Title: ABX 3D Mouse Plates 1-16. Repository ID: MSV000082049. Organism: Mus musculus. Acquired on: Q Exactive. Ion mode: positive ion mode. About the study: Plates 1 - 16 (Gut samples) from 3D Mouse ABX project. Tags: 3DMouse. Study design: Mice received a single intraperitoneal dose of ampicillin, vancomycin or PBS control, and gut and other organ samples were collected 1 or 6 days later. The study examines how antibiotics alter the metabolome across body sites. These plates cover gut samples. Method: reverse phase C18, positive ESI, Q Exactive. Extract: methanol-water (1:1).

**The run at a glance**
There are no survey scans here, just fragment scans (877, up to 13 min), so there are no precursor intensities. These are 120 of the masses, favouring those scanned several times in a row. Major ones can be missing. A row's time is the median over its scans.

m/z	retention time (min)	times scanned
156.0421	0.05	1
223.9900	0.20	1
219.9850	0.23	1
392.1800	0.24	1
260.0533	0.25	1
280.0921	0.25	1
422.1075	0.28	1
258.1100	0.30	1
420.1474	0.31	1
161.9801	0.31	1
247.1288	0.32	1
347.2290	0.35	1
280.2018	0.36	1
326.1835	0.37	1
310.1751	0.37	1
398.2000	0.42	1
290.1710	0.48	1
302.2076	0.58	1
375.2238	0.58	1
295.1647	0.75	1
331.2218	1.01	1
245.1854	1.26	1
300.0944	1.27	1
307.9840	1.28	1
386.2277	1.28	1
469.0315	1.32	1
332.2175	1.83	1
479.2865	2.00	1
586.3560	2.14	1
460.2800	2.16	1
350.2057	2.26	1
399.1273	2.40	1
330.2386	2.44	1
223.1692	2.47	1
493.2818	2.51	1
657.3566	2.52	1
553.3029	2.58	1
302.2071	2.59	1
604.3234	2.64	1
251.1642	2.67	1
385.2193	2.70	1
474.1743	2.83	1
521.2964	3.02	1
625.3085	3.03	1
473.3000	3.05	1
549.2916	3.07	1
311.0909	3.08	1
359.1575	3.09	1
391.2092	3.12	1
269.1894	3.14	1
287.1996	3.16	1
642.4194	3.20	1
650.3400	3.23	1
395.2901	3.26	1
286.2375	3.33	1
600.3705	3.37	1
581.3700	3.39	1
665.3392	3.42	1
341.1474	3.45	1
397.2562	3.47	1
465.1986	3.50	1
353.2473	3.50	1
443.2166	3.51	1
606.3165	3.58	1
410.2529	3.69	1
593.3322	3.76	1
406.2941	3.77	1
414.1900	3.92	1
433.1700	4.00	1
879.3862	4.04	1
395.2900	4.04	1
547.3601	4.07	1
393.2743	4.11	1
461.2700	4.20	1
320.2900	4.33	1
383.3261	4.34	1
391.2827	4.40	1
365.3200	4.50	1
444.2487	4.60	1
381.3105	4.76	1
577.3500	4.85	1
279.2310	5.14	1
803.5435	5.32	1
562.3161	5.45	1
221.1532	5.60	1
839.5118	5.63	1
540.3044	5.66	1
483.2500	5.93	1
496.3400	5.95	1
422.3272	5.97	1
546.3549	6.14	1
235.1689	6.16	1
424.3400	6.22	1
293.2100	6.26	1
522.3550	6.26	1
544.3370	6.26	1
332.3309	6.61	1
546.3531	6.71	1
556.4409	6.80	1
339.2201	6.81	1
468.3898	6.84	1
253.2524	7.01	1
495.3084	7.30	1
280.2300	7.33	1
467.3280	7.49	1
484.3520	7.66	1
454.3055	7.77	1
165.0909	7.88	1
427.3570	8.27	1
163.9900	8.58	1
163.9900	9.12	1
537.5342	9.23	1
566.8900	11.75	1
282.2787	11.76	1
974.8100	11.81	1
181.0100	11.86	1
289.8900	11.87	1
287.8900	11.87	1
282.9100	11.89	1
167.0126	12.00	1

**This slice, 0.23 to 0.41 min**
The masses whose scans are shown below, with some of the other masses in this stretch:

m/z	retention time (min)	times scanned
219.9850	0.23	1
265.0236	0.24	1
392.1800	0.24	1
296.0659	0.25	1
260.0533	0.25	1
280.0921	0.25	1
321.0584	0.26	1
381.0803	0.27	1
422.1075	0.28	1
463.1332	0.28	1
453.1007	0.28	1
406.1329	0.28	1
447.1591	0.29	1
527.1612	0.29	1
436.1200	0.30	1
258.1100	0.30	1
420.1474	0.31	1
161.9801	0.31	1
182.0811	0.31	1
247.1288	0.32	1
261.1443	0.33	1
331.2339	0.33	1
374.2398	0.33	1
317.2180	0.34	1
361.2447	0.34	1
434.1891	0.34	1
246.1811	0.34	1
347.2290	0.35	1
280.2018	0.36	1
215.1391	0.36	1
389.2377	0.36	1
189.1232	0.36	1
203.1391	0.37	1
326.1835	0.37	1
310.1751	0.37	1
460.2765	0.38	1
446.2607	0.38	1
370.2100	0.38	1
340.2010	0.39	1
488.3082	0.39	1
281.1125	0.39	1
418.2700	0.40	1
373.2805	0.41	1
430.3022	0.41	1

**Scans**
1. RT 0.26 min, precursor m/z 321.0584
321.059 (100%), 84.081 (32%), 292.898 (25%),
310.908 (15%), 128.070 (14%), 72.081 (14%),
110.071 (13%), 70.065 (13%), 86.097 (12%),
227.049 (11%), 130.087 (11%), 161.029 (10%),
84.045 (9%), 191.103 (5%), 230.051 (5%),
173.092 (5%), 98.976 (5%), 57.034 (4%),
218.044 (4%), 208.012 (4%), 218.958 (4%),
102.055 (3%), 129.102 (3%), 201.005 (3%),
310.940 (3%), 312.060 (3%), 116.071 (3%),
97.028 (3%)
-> Reads as inorganic or metal-containing ion. A better scan would help confirm this. Confidence 0.63.

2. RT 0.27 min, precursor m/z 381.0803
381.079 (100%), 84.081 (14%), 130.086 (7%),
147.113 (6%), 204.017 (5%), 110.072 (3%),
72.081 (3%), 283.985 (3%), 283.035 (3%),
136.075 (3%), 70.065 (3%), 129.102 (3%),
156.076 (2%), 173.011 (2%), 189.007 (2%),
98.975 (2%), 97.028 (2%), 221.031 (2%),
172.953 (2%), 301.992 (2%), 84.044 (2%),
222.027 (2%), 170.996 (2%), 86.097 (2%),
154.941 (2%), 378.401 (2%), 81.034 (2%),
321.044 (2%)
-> By mass alone: 147.113 C6H15N2O2+, 130.086 C6H12NO2+, 84.081 C5H10N+, 72.081 C4H10N+, 70.065 C4H8N+. Often a marker: 84.081 (lysine or pipecolate immonium), 70.065 (proline immonium); isomers are possible. Ranked ion formulas (unconfirmed): C11H18N4O9P+ 0.31. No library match.

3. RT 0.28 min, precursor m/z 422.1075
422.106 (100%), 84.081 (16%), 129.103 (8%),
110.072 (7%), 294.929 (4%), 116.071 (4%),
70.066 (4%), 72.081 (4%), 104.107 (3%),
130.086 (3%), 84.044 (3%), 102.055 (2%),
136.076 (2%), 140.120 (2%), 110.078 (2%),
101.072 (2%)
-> By mass alone: 129.103 C6H13N2O+, 116.071 C5H10NO2+, 84.081 C5H10N+, 72.081 C4H10N+, 70.066 C4H8N+. Often a marker: 84.081 (lysine or pipecolate immonium), 70.066 (proline immonium); isomers are possible. Ranked ion formulas (unconfirmed): C20H19ClF2N3O3+ 0.15. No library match.

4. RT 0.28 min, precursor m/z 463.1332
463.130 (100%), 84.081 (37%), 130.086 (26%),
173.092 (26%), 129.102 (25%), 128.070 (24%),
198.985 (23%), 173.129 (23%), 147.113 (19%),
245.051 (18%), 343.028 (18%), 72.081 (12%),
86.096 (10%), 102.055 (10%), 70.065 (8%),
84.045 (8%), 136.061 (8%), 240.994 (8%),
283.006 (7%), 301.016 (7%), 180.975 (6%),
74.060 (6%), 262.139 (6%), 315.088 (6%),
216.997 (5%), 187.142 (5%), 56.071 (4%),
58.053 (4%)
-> By mass alone: 173.129 C8H17N2O2+, 173.092 C7H13N2O3+, 147.113 C6H15N2O2+, 129.102 C6H13N2O+, 84.081 C5H10N+. Often a marker: 84.081 (lysine or pipecolate immonium); isomers are possible. Ranked ion formulas (unconfirmed): C15H24N6O9P+ 0.13. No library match.

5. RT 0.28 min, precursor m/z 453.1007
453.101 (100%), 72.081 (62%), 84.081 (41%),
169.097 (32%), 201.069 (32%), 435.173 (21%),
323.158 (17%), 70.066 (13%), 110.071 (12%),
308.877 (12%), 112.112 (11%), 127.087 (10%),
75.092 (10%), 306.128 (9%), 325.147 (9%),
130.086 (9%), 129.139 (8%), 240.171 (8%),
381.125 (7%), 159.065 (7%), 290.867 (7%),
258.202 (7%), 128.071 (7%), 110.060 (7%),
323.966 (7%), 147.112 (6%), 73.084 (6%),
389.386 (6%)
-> Tentatively glycerol-3-phosphoethanolamine, NCCOP(=O)(O)OCC(O)CO (C5H14NO6P, [2M+Na]+). Another ion of the same compound would help confirm this. Confidence 0.69.

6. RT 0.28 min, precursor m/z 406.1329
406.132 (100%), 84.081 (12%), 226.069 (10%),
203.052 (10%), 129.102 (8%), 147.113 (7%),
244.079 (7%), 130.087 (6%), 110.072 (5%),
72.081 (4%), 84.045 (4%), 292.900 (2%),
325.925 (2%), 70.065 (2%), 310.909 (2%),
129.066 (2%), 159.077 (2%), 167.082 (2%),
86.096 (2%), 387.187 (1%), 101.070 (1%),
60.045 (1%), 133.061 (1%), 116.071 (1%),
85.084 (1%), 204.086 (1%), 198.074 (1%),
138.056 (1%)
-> Assigned ions: 226.069 C8H13NNaO5+, 203.052 C6H12NaO6+, 84.081 C5H10N+. Ion C14H25NNaO11+, likely [M+Na]+ of C14H25NO11; structure open. Confidence 0.93. Likely class: Organooxygen compounds.
Candidates for C14H25NO11 [M+Na]+, with the chance of each:
  GlcNAcbeta1-3Galbeta, CC(=O)NC1C(OC2C(O)C(O)OC(CO)C2O)OC(CO)C(O)C1O, p=0.18
  beta-GalNAc-(1->4)-Gal, CC(=O)NC1C(OC2C(CO)OC(O)C(O)C2O)OC(CO)C(O)C1O, p=0.06
  Glycan Lacto-N-biose, CC(=O)NC1C(O)OC(CO)C(O)C1OC1OC(CO)C(O)C(O)C1O, p=0.04
  1D-myo-inositol 2-acetamido-2-deoxy-glucopyranoside, CC(=O)NC1C(OC2C(O)C(O)C(O)C(O)C2O)OC(CO)C(O)C1O, p=0.03
  CC(=O)NC1C(CO)OC(O)C(O)C1OC1OC(CO)C(O)C(O)C1O, p=0.03
  none of these, p=0.66

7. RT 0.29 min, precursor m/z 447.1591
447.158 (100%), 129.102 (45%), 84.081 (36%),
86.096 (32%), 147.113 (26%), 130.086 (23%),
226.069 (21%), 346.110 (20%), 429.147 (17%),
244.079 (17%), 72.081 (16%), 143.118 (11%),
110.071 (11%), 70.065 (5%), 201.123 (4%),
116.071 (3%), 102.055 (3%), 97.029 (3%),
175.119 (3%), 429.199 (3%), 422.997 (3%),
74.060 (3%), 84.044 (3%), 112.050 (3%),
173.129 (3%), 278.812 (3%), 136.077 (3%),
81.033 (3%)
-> Mass differences fit C8H13NO5 to 244.079. Ion C16H28N2NaO11+, likely [M+Na]+ of C16H28N2O11; structure open. Confidence 0.86. Likely class: Organooxygen compounds. A better scan would help confirm this.
Candidates for C16H28N2O11 [M+Na]+, with the chance of each:
  NAGOS-2, CC(=O)NC1C(O)OC(CO)C(OC2OC(CO)C(O)C(O)C2NC(C)=O)C1O, p=0.39
  CC(=O)NC1C(O)OC(COC2OC(CO)C(O)C(O)C2NC(C)=O)C(O)C1O, p=0.08
  GlcpNAc-(1->3)-GalpNAc, CC(=O)NC1C(OC2C(O)C(CO)OC(O)C2NC(C)=O)OC(CO)C(O)C1O, p=0.05
  N-Acetylgalactosaminyl-1-4-N-acetylglucosamine, CC(=O)NC(C=O)C(O)C(OC1OC(CO)C(O)C(O)C1NC(C)=O)C(O)CO, p=0.05
  CC(=O)NC1C(O)OC(CO)C(OC2C(CO)OC(O)C(NC(C)=O)C2O)C1O, p=0.04
  none of these, p=0.39

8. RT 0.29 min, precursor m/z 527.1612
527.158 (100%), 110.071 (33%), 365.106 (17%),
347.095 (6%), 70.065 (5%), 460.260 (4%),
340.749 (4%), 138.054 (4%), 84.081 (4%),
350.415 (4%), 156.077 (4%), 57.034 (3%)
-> By mass alone: 110.071 C5H8N3+, 84.081 C5H10N+, 70.065 C4H8N+, 57.034 C3H5O+. Often a marker: 110.071 (histidine immonium); isomers are possible. No formula scored well. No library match.

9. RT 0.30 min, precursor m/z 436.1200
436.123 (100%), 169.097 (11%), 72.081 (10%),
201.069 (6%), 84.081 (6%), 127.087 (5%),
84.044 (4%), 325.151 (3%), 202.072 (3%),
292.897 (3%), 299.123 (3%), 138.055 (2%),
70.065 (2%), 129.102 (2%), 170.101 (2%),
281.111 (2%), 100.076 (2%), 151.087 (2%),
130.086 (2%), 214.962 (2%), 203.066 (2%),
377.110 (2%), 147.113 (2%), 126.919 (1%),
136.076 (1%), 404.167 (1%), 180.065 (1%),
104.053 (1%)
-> By mass alone: 138.055 C7H8NO2+, 127.087 C6H11N2O+, 84.081 C5H10N+, 84.044 C4H6NO+, 72.081 C4H10N+. Often a marker: 84.081 (lysine or pipecolate immonium), 84.044 (glutamate or glutamine fragment); isomers are possible. Ranked ion formulas (unconfirmed): C16H26N3O7S2+ 0.46. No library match.

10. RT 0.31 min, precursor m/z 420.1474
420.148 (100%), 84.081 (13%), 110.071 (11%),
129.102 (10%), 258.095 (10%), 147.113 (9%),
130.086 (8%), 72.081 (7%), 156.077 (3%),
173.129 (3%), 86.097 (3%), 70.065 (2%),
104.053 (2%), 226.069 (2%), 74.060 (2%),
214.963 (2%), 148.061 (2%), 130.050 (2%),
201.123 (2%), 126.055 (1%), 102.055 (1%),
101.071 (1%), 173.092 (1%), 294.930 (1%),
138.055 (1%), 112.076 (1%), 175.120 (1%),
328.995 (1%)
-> Mass differences fit C6H10O5 to 258.095. By mass alone: 147.113 C6H15N2O2+, 130.086 C6H12NO2+, 110.071 C5H8N3+, 84.081 C5H10N+, 72.081 C4H10N+. Often a marker: 110.071 (histidine immonium), 84.081 (lysine or pipecolate immonium); isomers are possible. No formula scored well. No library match.

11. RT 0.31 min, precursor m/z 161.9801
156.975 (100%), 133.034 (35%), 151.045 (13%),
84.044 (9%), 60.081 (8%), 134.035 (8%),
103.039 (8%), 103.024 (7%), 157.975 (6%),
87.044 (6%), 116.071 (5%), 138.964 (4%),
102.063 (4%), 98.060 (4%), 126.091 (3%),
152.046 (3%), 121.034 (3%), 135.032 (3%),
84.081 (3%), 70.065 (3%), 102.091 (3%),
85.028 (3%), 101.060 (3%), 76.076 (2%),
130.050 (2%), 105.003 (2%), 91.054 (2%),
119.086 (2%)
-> No formula scored well. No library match.

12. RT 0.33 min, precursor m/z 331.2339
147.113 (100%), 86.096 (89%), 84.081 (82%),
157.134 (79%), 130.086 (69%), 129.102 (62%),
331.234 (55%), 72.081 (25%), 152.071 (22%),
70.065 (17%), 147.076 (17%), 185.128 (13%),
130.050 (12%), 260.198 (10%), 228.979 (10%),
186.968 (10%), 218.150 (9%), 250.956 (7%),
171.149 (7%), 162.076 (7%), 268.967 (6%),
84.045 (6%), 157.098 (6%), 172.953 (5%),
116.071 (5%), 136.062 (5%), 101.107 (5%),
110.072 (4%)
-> Tentatively alanylisoleucyllysine, CCC(C)C(NC(=O)C(C)N)C(=O)NC(CCCCN)C(=O)O or a related isomer (C15H30N4O4, [M+H]+). Confidence 0.51. Likely class: Polypeptides.
Candidates for C15H30N4O4 [M+H]+, with the chance of each:
  alanylisoleucyllysine, CCC(C)C(NC(=O)C(C)N)C(=O)NC(CCCCN)C(=O)O, p=0.08
  alanylleucyllysine, CC(C)CC(NC(=O)C(C)N)C(=O)NC(CCCCN)C(=O)O, p=0.06
  none of these, p=0.86

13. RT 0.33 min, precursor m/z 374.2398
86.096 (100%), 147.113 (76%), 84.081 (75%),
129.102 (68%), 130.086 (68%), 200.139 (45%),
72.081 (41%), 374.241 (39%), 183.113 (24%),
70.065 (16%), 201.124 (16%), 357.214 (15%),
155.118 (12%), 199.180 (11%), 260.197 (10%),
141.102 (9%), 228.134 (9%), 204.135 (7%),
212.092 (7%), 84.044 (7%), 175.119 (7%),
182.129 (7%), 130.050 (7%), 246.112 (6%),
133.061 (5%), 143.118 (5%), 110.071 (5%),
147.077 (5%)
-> Mass differences fit NH3 to 357.214. Fragments: 200.139 C9H18N3O2+, 147.113 C6H15N2O2+, 130.086 C6H12NO2+, 129.102 C6H13N2O+, 86.096 C5H12N+, 84.081 C5H10N+. Tentatively asparagylleucyllysine, CC(C)CC(NC(=O)C(N)CC(N)=O)C(=O)NC(CCCCN)C(=O)O or a related isomer (C16H31N5O5, [M+H]+). Confidence 0.51. Likely class: Polypeptides.
Candidates for C16H31N5O5 [M+H]+, with the chance of each:
  asparagylleucyllysine, CC(C)CC(NC(=O)C(N)CC(N)=O)C(=O)NC(CCCCN)C(=O)O, p=0.21
  asparagylisoleucyllysine, CCC(C)C(NC(=O)C(N)CC(N)=O)C(=O)NC(CCCCN)C(=O)O, p=0.07
  none of these, p=0.72

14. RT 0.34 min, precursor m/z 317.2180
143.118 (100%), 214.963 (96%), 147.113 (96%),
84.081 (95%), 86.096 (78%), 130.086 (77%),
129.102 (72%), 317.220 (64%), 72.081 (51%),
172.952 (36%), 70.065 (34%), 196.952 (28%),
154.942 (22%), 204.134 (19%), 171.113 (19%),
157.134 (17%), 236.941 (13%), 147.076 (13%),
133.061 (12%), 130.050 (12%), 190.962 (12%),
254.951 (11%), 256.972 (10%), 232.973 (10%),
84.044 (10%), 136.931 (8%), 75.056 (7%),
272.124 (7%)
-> Ion C14H29N4O4+, likely [M+H]+ of C14H28N4O4; structure open. Confidence 0.98. Likely class: Polypeptides.
Candidates for C14H28N4O4 [M+H]+, with the chance of each:
  leucylglycyllysine, CC(C)CC(N)C(=O)NCC(=O)NC(CCCCN)C(=O)O, p=0.09
  isoleucylglycyllysine, CCC(C)C(N)C(=O)NCC(=O)NC(CCCCN)C(=O)O, p=0.07
  glycylisoleucyllysine, CCC(C)C(NC(=O)CN)C(=O)NC(CCCCN)C(=O)O, p=0.04
  none of these, p=0.80

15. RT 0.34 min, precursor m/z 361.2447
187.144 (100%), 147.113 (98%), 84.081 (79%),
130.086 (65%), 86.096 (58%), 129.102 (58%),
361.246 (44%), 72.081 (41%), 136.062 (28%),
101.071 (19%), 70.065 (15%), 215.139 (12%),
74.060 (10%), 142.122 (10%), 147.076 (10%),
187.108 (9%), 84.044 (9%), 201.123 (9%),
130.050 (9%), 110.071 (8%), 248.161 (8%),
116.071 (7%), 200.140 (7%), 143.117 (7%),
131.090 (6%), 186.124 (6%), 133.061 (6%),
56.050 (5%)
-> Ion C16H33N4O5+, likely [M+H]+ of C16H32N4O5; structure open. Confidence 0.97. Likely class: Polypeptides.
Candidates for C16H32N4O5 [M+H]+, with the chance of each:
  threonylisoleucyllysine, CCC(C)C(NC(=O)C(N)C(C)O)C(=O)NC(CCCCN)C(=O)O, p=0.18
  threonylleucyllysine, CC(C)CC(NC(=O)C(N)C(C)O)C(=O)NC(CCCCN)C(=O)O, p=0.05
  none of these, p=0.77

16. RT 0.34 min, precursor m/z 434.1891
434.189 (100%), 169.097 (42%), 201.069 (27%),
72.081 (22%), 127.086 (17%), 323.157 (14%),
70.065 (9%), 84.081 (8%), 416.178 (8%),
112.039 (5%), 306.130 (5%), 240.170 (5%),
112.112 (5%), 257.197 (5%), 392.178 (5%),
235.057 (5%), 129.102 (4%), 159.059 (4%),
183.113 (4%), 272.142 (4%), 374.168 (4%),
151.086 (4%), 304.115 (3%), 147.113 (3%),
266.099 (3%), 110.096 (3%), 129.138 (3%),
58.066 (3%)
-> Mass differences fit H2O to 416.178, C2H2O to 392.178. Ion C17H32N5O4S2+, likely [M+H]+ of C17H31N5O4S2; structure open. Confidence 0.87. Likely class: Carboxylic acids and derivatives.

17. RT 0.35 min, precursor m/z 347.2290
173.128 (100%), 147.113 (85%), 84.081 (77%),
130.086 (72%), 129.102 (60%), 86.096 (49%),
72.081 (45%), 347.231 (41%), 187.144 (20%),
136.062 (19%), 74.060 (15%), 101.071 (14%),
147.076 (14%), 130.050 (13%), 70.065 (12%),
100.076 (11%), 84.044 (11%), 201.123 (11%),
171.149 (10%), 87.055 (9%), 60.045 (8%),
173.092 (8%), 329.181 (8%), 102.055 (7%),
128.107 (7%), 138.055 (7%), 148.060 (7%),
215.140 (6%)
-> Assigned ions: 173.128 C8H17N2O2+, 147.113 C6H15N2O2+, 84.081 C5H10N+. Ion C15H31N4O5+, likely [M+H]+ of C15H30N4O5; structure open. Confidence 0.97. Likely class: Polypeptides.
Candidates for C15H30N4O5 [M+H]+, with the chance of each:
  isoleucylseryllysine, CCC(C)C(N)C(=O)NC(CO)C(=O)NC(CCCCN)C(=O)O, p=0.13
  Leu-Ser-Lys, CC(C)CC(N)C(=O)NC(CO)C(=O)NC(CCCCN)C(=O)O, p=0.09
  serylisoleucyllysine, CCC(C)C(NC(=O)C(N)CO)C(=O)NC(CCCCN)C(=O)O, p=0.06
  serylleucyllysine, CC(C)CC(NC(=O)C(N)CO)C(=O)NC(CCCCN)C(=O)O, p=0.05
  none of these, p=0.67

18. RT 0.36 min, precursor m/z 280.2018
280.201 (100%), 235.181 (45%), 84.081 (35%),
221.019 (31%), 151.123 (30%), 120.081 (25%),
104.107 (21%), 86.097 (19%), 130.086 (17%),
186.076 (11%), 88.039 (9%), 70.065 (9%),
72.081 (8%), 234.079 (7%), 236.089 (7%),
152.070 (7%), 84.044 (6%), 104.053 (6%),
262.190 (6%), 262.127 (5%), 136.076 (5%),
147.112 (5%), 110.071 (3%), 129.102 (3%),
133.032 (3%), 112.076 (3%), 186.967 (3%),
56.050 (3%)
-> Mass differences fit CH3NO to 235.181. Tentative composition C15H26N3O2+. Confidence 0.61.

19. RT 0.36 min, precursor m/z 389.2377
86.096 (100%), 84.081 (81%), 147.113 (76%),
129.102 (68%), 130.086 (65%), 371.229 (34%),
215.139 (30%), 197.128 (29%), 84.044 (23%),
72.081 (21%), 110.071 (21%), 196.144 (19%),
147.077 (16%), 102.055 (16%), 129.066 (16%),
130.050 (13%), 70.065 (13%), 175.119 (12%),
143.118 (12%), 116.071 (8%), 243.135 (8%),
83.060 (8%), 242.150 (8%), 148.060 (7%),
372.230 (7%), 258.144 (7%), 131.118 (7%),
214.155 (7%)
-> Tentatively glutamylleucyllysine, CC(C)CC(NC(=O)C(N)CCC(=O)O)C(=O)NC(CCCCN)C(=O)O or a related isomer (C17H32N4O6, [M+H]+). Confidence 0.52. Likely class: Polypeptides.
Candidates for C17H32N4O6 [M+H]+, with the chance of each:
  glutamylleucyllysine, CC(C)CC(NC(=O)C(N)CCC(=O)O)C(=O)NC(CCCCN)C(=O)O, p=0.21
  leucylglutamyllysine, CC(C)CC(N)C(=O)NC(CCC(=O)O)C(=O)NC(CCCCN)C(=O)O, p=0.09
  glutamylisoleucyllysine, CCC(C)C(NC(=O)C(N)CCC(=O)O)C(=O)NC(CCCCN)C(=O)O, p=0.06
  IEK, CCC(C)C(N)C(=O)NC(CCC(=O)O)C(=O)NC(CCCCN)C(=O)O, p=0.04
  none of these, p=0.60

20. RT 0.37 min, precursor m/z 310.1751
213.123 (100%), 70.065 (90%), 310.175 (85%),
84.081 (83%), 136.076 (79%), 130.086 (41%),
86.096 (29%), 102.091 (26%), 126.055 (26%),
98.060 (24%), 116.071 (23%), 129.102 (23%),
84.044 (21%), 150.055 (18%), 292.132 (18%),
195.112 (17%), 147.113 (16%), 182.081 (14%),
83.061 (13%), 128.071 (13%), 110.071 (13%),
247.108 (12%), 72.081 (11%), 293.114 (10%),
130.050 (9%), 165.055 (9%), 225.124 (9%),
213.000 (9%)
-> [M+H]+ of C15H23N3O4; probably Pro-Pro-Pro, O=C(O)C1CCCN1C(=O)C1CCCN1C(=O)C1CCCN1 or a near isomer. Confidence 0.70. Likely class: Polypeptides.

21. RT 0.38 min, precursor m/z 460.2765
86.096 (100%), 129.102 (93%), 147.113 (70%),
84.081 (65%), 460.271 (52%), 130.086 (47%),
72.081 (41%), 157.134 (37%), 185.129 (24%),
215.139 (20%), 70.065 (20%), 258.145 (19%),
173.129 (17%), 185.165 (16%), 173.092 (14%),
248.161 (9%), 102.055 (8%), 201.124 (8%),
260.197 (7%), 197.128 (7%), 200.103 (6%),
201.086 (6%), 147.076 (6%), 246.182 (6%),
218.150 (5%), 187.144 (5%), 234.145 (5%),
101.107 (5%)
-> By mass alone: 147.113 C6H15N2O2+, 130.086 C6H12NO2+, 129.102 C6H13N2O+, 86.096 C5H12N+, 84.081 C5H10N+. Often a marker: 86.096 (leucine or isoleucine immonium), 84.081 (lysine or pipecolate immonium); isomers are possible. Ranked ion formulas (unconfirmed): C20H38N5O7+ 0.18. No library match.

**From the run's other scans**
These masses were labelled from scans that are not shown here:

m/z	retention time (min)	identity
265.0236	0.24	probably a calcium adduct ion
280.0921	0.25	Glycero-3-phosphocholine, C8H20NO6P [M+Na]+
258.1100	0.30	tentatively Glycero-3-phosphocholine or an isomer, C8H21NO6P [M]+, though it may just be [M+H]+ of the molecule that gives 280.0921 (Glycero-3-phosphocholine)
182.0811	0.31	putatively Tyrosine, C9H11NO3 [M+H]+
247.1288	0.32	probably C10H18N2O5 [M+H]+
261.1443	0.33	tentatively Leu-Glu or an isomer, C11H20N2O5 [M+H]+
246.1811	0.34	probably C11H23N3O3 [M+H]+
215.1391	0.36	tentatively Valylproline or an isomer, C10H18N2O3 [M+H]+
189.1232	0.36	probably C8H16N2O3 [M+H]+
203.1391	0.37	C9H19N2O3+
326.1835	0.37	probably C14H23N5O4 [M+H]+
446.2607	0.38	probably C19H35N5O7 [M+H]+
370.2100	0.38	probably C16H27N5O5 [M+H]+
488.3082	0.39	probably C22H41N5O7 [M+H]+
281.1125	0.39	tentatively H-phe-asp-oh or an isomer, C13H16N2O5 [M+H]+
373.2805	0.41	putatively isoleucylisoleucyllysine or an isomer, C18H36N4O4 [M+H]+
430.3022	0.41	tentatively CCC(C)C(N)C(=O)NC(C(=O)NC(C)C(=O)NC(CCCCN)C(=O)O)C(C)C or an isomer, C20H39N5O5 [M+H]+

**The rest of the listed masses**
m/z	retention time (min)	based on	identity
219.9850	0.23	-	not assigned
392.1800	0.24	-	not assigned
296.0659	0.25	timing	probably [M+K]+ of the molecule that gives 280.0921 (Glycero-3-phosphocholine)
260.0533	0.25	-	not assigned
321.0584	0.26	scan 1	probably an inorganic or metal-containing ion
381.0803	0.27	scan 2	not assigned
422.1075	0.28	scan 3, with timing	probably [M+K]+ of the molecule that gives 406.1329 (C14H25NO11)
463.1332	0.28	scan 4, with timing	probably [M+K]+ of the molecule that gives 447.1591 (C16H28N2O11)
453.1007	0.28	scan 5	tentatively glycerol-3-phosphoethanolamine, C5H14NO6P [2M+Na]+
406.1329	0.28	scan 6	probably C14H25NO11 [M+Na]+
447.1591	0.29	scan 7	probably C16H28N2O11 [M+Na]+
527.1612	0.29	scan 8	not assigned
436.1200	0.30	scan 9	not assigned
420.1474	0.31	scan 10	not assigned
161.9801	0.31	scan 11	not assigned
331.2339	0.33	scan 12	tentatively alanylisoleucyllysine or an isomer, C15H30N4O4 [M+H]+
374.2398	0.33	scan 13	tentatively asparagylleucyllysine or an isomer, C16H31N5O5 [M+H]+
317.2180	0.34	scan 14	probably C14H28N4O4 [M+H]+
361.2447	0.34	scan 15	probably C16H32N4O5 [M+H]+
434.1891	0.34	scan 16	probably C17H31N5O4S2 [M+H]+
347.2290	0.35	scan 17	probably C15H30N4O5 [M+H]+
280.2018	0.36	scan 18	tentatively C15H26N3O2+
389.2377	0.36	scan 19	tentatively glutamylleucyllysine or an isomer, C17H32N4O6 [M+H]+
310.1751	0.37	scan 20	likely Pro-Pro-Pro or an isomer, C15H23N3O4 [M+H]+
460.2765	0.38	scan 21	not assigned
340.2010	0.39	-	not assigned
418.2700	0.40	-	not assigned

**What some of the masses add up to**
- At 0.25 min, 2 masses probably come from one molecule, Glycero-3-phosphocholine (C8H20NO6P): 280.0921 [M+Na]+ and 296.0659 [M+K]+.
- At 0.28 min, 2 masses probably come from one molecule, C14H25NO11: 406.1329 [M+Na]+ and 422.1075 [M+K]+.
- At 0.29 min, 2 masses probably come from one molecule, C16H28N2O11: 447.1591 [M+Na]+ and 463.1332 [M+K]+.